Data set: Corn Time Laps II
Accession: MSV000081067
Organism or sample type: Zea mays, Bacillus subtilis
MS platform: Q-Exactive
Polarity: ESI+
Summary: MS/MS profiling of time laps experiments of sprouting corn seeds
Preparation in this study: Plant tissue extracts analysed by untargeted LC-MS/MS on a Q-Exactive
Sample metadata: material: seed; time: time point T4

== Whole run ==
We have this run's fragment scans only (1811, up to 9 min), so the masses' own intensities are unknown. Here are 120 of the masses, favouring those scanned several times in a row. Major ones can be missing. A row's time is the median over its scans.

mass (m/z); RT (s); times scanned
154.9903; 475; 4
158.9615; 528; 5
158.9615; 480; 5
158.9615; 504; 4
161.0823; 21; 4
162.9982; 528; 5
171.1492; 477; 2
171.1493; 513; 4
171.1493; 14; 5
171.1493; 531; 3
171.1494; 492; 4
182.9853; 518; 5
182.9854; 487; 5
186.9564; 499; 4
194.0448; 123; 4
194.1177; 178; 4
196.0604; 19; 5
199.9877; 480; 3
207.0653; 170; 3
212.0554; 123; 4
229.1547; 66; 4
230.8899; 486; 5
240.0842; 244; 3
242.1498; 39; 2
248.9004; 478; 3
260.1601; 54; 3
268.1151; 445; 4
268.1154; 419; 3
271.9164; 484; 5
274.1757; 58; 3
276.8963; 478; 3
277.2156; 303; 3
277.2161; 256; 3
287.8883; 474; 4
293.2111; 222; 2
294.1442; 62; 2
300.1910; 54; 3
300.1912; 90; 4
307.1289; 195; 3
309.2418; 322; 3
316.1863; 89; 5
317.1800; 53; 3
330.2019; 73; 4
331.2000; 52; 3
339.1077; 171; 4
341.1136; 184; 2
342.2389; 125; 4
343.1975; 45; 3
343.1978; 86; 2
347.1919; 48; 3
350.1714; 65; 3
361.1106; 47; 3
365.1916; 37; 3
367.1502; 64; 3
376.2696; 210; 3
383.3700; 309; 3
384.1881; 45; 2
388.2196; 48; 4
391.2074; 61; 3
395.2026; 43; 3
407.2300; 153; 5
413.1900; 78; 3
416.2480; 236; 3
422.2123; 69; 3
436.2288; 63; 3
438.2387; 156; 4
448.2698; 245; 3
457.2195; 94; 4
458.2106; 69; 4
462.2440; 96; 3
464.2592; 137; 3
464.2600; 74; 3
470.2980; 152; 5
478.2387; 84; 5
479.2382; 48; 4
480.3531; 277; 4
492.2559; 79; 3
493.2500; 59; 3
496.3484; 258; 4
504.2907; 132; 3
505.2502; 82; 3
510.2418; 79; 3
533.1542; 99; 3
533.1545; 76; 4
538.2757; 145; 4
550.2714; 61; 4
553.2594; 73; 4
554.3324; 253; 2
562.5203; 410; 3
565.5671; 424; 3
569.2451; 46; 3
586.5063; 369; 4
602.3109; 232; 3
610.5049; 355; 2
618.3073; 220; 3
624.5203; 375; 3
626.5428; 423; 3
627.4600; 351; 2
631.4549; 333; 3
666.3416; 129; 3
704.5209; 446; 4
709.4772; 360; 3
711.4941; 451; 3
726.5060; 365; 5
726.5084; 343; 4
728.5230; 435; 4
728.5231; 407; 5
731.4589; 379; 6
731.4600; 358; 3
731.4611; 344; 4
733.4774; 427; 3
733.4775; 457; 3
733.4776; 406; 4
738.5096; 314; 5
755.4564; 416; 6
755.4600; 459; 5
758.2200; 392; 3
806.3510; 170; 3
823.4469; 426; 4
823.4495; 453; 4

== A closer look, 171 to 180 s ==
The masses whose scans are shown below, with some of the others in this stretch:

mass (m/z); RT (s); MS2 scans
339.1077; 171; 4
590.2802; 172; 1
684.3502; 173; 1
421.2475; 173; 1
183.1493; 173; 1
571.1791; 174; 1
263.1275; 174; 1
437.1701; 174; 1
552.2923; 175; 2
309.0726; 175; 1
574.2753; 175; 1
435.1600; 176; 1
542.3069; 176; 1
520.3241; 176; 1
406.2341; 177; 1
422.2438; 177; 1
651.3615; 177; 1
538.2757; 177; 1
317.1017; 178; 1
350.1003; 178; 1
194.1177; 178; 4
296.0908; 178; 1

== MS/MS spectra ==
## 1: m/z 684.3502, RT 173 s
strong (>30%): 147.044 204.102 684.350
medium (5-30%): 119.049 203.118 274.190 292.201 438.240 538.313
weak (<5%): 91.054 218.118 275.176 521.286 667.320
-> Tentative formulas, best first: C36H50N3O10+, score 0.10.

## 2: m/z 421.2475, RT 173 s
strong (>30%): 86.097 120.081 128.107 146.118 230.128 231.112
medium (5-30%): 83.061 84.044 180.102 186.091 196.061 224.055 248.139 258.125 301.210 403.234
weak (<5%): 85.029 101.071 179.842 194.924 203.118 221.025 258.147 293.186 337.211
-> Fragments with one fitting formula: 146.118 C7H16NO2+, 120.081 C8H10N+, 86.097 C5H12N+, 84.044 C4H6NO+, 83.061 C4H7N2+.

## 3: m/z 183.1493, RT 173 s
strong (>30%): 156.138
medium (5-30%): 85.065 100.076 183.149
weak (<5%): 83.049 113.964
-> C10H19N2O+; most likely C10H18N2O as [M+H]+. No structure assigned. (p = 0.99).
Fragment ions: 183.149: C10H19N2O+ (precursor) | 156.138: C9H18NO+ | 100.076: C5H10NO+ | 85.065: C5H9O+

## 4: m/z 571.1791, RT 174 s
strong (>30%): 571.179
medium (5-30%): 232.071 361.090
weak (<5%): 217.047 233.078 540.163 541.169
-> C27H32NaO12+; most likely C27H32O12 as [M+Na]+. No structure assigned. (p = 0.99). Likely class: Organooxygen compounds.
Fragment ions: 571.179: C27H32NaO12+ (precursor) | 540.163: C26H29NaO11+• | 361.090: C16H18NaO8+ | 233.078: C11H14NaO4+ | 232.071: C11H13NaO4+• | 217.047: C10H10NaO4+
Candidates for C27H32O12 [M+Na]+, with the chance of each: COc1cc(C=CC(=O)OCC2OC(Oc3c(OC)cc(C=CCO)cc3OC)C(O)C(O)C2O)ccc1O (in silico): 12% | other: 88%

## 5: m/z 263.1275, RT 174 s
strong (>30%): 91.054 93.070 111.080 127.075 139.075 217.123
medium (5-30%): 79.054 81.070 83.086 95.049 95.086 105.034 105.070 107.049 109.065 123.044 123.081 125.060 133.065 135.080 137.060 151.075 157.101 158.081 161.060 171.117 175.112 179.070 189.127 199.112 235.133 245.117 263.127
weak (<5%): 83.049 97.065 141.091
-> The ion is C15H19O4+. (p = 1.00).
Fragment ions: 263.127: C15H19O4+ (precursor) | 245.117: C15H17O3+ | 235.133: C14H19O3+ | 217.123: C14H17O2+ | 199.112: C14H15O+ | 189.127: C13H17O+ | 179.070: C10H11O3+ | 175.112: C12H15O+ | 171.117: C13H15+ | 161.060: C10H9O2+ | 157.101: C12H13+ | 151.075: C9H11O2+ | 141.091: C8H13O2+ | 139.075: C8H11O2+ | 137.060: C8H9O2+ | 135.080: C9H11O+ | 133.065: C9H9O+ | 127.075: C7H11O2+ | 125.060: C7H9O2+ | 123.081: C8H11O+ | 123.044: C7H7O2+ | 111.080: C7H11O+ | 109.065: C7H9O+ | 107.049: C7H7O+ | 105.070: C8H9+ | 105.034: C7H5O+ | 97.065: C6H9O+ | 95.086: C7H11+ | 95.049: C6H7O+ | 93.070: C7H9+ | 91.054: C7H7+ | 83.086: C6H11+ | 83.049: C5H7O+ | 81.070: C6H9+ | 79.054: C6H7+

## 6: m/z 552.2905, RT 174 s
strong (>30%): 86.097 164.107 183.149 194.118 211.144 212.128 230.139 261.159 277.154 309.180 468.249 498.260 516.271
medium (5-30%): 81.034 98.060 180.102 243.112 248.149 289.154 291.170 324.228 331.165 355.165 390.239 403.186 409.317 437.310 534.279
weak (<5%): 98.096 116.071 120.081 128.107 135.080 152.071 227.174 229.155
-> Tentative composition C27H42N3O9+. (p = 0.52).
Fragment ions: 534.279: C27H40N3O8+ | 516.271: C27H38N3O7+ | 498.260: C27H36N3O6+ | 468.249: C26H34N3O5+ | 403.186: C21H27N2O6+ | 390.239: C21H32N3O4+ | 331.165: C18H23N2O4+ | 324.228: C17H30N3O3+ | 309.180: C16H25N2O4+ | 291.170: C16H23N2O3+ | 289.154: C16H21N2O3+ | 277.154: C15H21N2O3+ | 261.159: C15H21N2O2+ | 248.149: C11H22NO5+ | 243.112: C14H15N2O2+ | 230.139: C11H20NO4+ | 212.128: C11H18NO3+ | 211.144: C11H19N2O2+ | 194.118: C11H16NO2+ | 183.149: C10H19N2O+ | 180.102: C10H14NO2+ | 164.107: C10H14NO+ | 98.060: C5H8NO+ | 86.097: C5H12N+ | 81.034: C5H5O+

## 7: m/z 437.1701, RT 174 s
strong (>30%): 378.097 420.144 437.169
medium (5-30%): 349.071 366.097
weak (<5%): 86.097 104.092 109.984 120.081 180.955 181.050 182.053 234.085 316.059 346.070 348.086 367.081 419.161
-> Mass differences fit NH3 to 420.144, C3H9N to 378.097. Tentative formulas, best first: C24H25N2O6+, score 0.62; C16H29N4O8S+, score 0.25. If C24H25N2O6+: fragments: 420.144 C24H22NO6+, 378.097 C21H16NO6+, 366.097 C20H16NO6+, 349.071 C20H13O6+.

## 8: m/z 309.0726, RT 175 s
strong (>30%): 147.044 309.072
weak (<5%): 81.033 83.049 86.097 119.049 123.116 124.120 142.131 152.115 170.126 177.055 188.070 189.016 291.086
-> Fragments with one fitting formula: 86.097 C5H12N+. Tentative formulas, best first: C14H17N2O2S2+, score 0.40; C13H13N2O7+, score 0.14.

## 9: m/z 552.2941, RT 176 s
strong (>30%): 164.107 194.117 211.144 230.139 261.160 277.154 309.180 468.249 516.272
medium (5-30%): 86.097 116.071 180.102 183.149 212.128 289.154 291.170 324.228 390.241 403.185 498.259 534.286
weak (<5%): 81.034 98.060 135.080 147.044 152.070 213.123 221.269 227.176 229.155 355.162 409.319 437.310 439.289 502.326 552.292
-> Tentative composition C27H42N3O9+. (p = 0.52).
Fragment ions: 552.292: C27H42N3O9+ (precursor) | 516.272: C27H38N3O7+ | 498.259: C27H36N3O6+ | 468.249: C26H34N3O5+ | 403.185: C21H27N2O6+ | 324.228: C17H30N3O3+ | 309.180: C16H25N2O4+ | 291.170: C16H23N2O3+ | 289.154: C16H21N2O3+ | 277.154: C15H21N2O3+ | 261.160: C15H21N2O2+ | 230.139: C11H20NO4+ | 213.123: C10H17N2O3+ | 212.128: C11H18NO3+ | 211.144: C11H19N2O2+ | 194.117: C11H16NO2+ | 183.149: C10H19N2O+ | 180.102: C10H14NO2+ | 164.107: C10H14NO+ | 116.071: C5H10NO2+ | 86.097: C5H12N+

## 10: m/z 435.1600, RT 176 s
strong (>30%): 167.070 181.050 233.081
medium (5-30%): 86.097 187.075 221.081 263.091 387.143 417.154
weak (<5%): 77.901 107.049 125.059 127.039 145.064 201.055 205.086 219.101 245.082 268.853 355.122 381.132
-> Fragments with one fitting formula: 86.097 C5H12N+. Tentative formulas, best first: C17H27N2O11+, score 0.40.

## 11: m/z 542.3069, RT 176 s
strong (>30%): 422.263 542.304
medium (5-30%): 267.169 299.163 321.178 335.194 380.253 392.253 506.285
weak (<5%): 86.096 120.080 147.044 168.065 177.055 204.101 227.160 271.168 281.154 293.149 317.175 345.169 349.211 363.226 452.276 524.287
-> The ion is C24H45N3NaO9+. (p = 0.95).
Fragment ions: 542.304: C24H45N3NaO9+ (precursor) | 380.253: C18H35N3NaO4+ | 363.226: C18H32N2NaO4+ | 335.194: C16H28N2NaO4+ | 321.178: C15H26N2NaO4+ | 147.044: C9H7O2+ | 86.096: C5H12N+

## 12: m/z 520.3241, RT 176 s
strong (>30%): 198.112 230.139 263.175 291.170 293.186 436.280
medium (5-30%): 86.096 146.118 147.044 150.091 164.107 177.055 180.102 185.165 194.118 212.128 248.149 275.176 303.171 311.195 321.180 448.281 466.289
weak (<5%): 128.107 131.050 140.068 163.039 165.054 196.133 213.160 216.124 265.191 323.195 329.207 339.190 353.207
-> The ion is C24H46N3O9+. This ion alone may not settle the call. (p = 0.91).
Fragment ions: 448.281: C24H38N3O5+ | 436.280: C23H38N3O5+ | 329.207: C16H29N2O5+ | 311.195: C16H27N2O4+ | 275.176: C16H23N2O2+ | 263.175: C15H23N2O2+ | 248.149: C11H22NO5+ | 230.139: C11H20NO4+ | 213.160: C11H21N2O2+ | 212.128: C11H18NO3+ | 198.112: C10H16NO3+ | 194.118: C11H16NO2+ | 185.165: C10H21N2O+ | 180.102: C10H14NO2+ | 177.055: C10H9O3+ | 164.107: C10H14NO+ | 163.039: C9H7O3+ | 150.091: C9H12NO+ | 147.044: C9H7O2+ | 146.118: C7H16NO2+ | 86.096: C5H12N+

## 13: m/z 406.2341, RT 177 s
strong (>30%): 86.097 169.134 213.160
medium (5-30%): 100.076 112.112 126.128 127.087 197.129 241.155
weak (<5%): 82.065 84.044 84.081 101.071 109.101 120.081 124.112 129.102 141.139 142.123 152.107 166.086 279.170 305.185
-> C21H32N3O5+; most likely C21H31N3O5 as [M+H]+. No structure assigned. (p = 0.96).
Fragment ions: 279.170: C15H23N2O3+ | 241.155: C12H21N2O3+ | 213.160: C11H21N2O2+ | 197.129: C10H17N2O2+ | 169.134: C9H17N2O+ | 127.087: C6H11N2O+ | 126.128: C8H16N+ | 112.112: C7H14N+ | 100.076: C5H10NO+ | 86.097: C5H12N+ | 84.081: C5H10N+

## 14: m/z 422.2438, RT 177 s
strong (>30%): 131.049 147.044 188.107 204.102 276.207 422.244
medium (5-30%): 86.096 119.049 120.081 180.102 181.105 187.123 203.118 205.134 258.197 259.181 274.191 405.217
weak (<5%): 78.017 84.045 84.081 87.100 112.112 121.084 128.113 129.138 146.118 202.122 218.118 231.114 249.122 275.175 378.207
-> C25H32N3O3+; most likely C25H31N3O3 as [M+H]+. No structure assigned. (p = 0.98).
Fragment ions: 422.244: C25H32N3O3+ (precursor) | 405.217: C25H29N2O3+ | 276.207: C16H26N3O+ | 274.191: C16H24N3O+ | 259.181: C16H23N2O+ | 258.197: C16H24N3+ | 205.134: C12H17N2O+ | 204.102: C12H14NO2+ | 203.118: C12H15N2O+ | 188.107: C12H14NO+ | 187.123: C12H15N2+ | 180.102: C10H14NO2+ | 147.044: C9H7O2+ | 131.049: C9H7O+ | 120.081: C8H10N+ | 119.049: C8H7O+ | 86.096: C5H12N+

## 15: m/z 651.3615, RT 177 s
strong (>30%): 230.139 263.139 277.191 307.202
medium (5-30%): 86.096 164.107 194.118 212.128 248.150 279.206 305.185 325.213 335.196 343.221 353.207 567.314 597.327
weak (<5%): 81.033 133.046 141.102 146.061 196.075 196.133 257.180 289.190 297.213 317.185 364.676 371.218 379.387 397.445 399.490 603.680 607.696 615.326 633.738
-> Tentative composition C32H51N4O10+. A better scan would help confirm this. (p = 0.75).
Fragment ions: 597.327: C32H45N4O7+ | 567.314: C30H47O10+ | 353.207: C18H29N2O5+ | 343.221: C17H31N2O5+ | 335.196: C18H27N2O4+ | 325.213: C17H29N2O4+ | 307.202: C17H27N2O3+ | 305.185: C17H25N2O3+ | 289.190: C17H25N2O2+ | 279.206: C16H27N2O2+ | 277.191: C16H25N2O2+ | 263.139: C14H19N2O3+ | 248.150: C11H22NO5+ | 230.139: C11H20NO4+ | 212.128: C11H18NO3+ | 194.118: C11H16NO2+ | 164.107: C10H14NO+ | 141.102: C7H13N2O+ | 86.096: C5H12N+

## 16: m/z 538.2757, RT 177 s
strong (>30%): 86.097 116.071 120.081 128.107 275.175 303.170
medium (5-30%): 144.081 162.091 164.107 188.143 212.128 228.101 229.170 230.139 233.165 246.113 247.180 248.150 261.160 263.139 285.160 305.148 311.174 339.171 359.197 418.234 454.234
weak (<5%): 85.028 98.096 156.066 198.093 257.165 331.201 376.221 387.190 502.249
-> C26H40N3O9+; most likely C26H39N3O9 as [M+H]+. No structure assigned. (p = 0.93). Likely class: Carboxylic acids and derivatives.
Fragment ions: 454.234: C25H32N3O5+ | 418.234: C22H32N3O5+ | 359.197: C20H27N2O4+ | 311.174: C19H23N2O2+ | 303.170: C17H23N2O3+ | 285.160: C17H21N2O2+ | 275.175: C16H23N2O2+ | 263.139: C14H19N2O3+ | 261.160: C15H21N2O2+ | 248.150: C11H22NO5+ | 247.180: C15H23N2O+ | 246.113: C14H16NO3+ | 233.165: C14H21N2O+ | 230.139: C11H20NO4+ | 229.170: C15H21N2+ | 228.101: C14H14NO2+ | 212.128: C11H18NO3+ | 188.143: C13H18N+ | 164.107: C10H14NO+ | 162.091: C10H12NO+ | 144.081: C10H10N+ | 128.107: C7H14NO+ | 120.081: C8H10N+ | 116.071: C5H10NO2+ | 86.097: C5H12N+

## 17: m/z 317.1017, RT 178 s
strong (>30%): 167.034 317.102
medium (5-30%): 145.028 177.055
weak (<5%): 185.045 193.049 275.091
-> C17H17O6+; most likely C17H16O6 as [M+H]+. No structure assigned. (p = 1.00).
Fragment ions: 317.102: C17H17O6+ (precursor) | 177.055: C10H9O3+ | 167.034: C8H7O4+ | 145.028: C9H5O2+
Candidates for C17H16O6 [M+H]+, with the chance of each: COc1cc(O)c(C(=O)C=Cc2ccc(O)c(OC)c2)c(O)c1: 10% | Eriodictyol 7,3'-dimethyl ether, COc1cc(O)c2c(c1)OC(c1ccc(O)c(OC)c1)CC2=O: 8% | other: 82%

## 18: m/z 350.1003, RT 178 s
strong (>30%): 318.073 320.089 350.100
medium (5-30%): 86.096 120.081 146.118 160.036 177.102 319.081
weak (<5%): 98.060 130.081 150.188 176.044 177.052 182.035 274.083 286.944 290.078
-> Mass differences fit CH2O to 320.089, CH4O to 318.073. Fragments with one fitting formula: 120.081 C8H10N+, 86.096 C5H12N+. Tentative formulas, best first: C18H17NNaO5+, score 0.14.

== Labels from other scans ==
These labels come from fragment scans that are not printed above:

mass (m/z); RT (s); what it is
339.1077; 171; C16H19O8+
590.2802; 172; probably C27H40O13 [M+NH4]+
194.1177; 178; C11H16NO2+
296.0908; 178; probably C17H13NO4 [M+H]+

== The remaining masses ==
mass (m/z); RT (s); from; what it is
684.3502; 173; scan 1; unlabelled
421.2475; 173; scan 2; unlabelled
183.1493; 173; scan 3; probably C10H18N2O [M+H]+
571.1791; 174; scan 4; probably C27H32O12 [M+Na]+
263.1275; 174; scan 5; C15H19O4+
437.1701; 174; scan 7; unlabelled
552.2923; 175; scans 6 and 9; tentatively C27H42N3O9+
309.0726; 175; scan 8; unlabelled
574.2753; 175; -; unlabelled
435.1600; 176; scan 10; unlabelled
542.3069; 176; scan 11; C24H45N3NaO9+
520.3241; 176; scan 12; probably C24H46N3O9+
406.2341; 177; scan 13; probably C21H31N3O5 [M+H]+
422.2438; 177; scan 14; probably C25H31N3O3 [M+H]+
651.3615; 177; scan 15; tentatively C32H51N4O10+
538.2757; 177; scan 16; probably C26H39N3O9 [M+H]+
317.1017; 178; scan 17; probably C17H16O6 [M+H]+
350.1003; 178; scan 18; unlabelled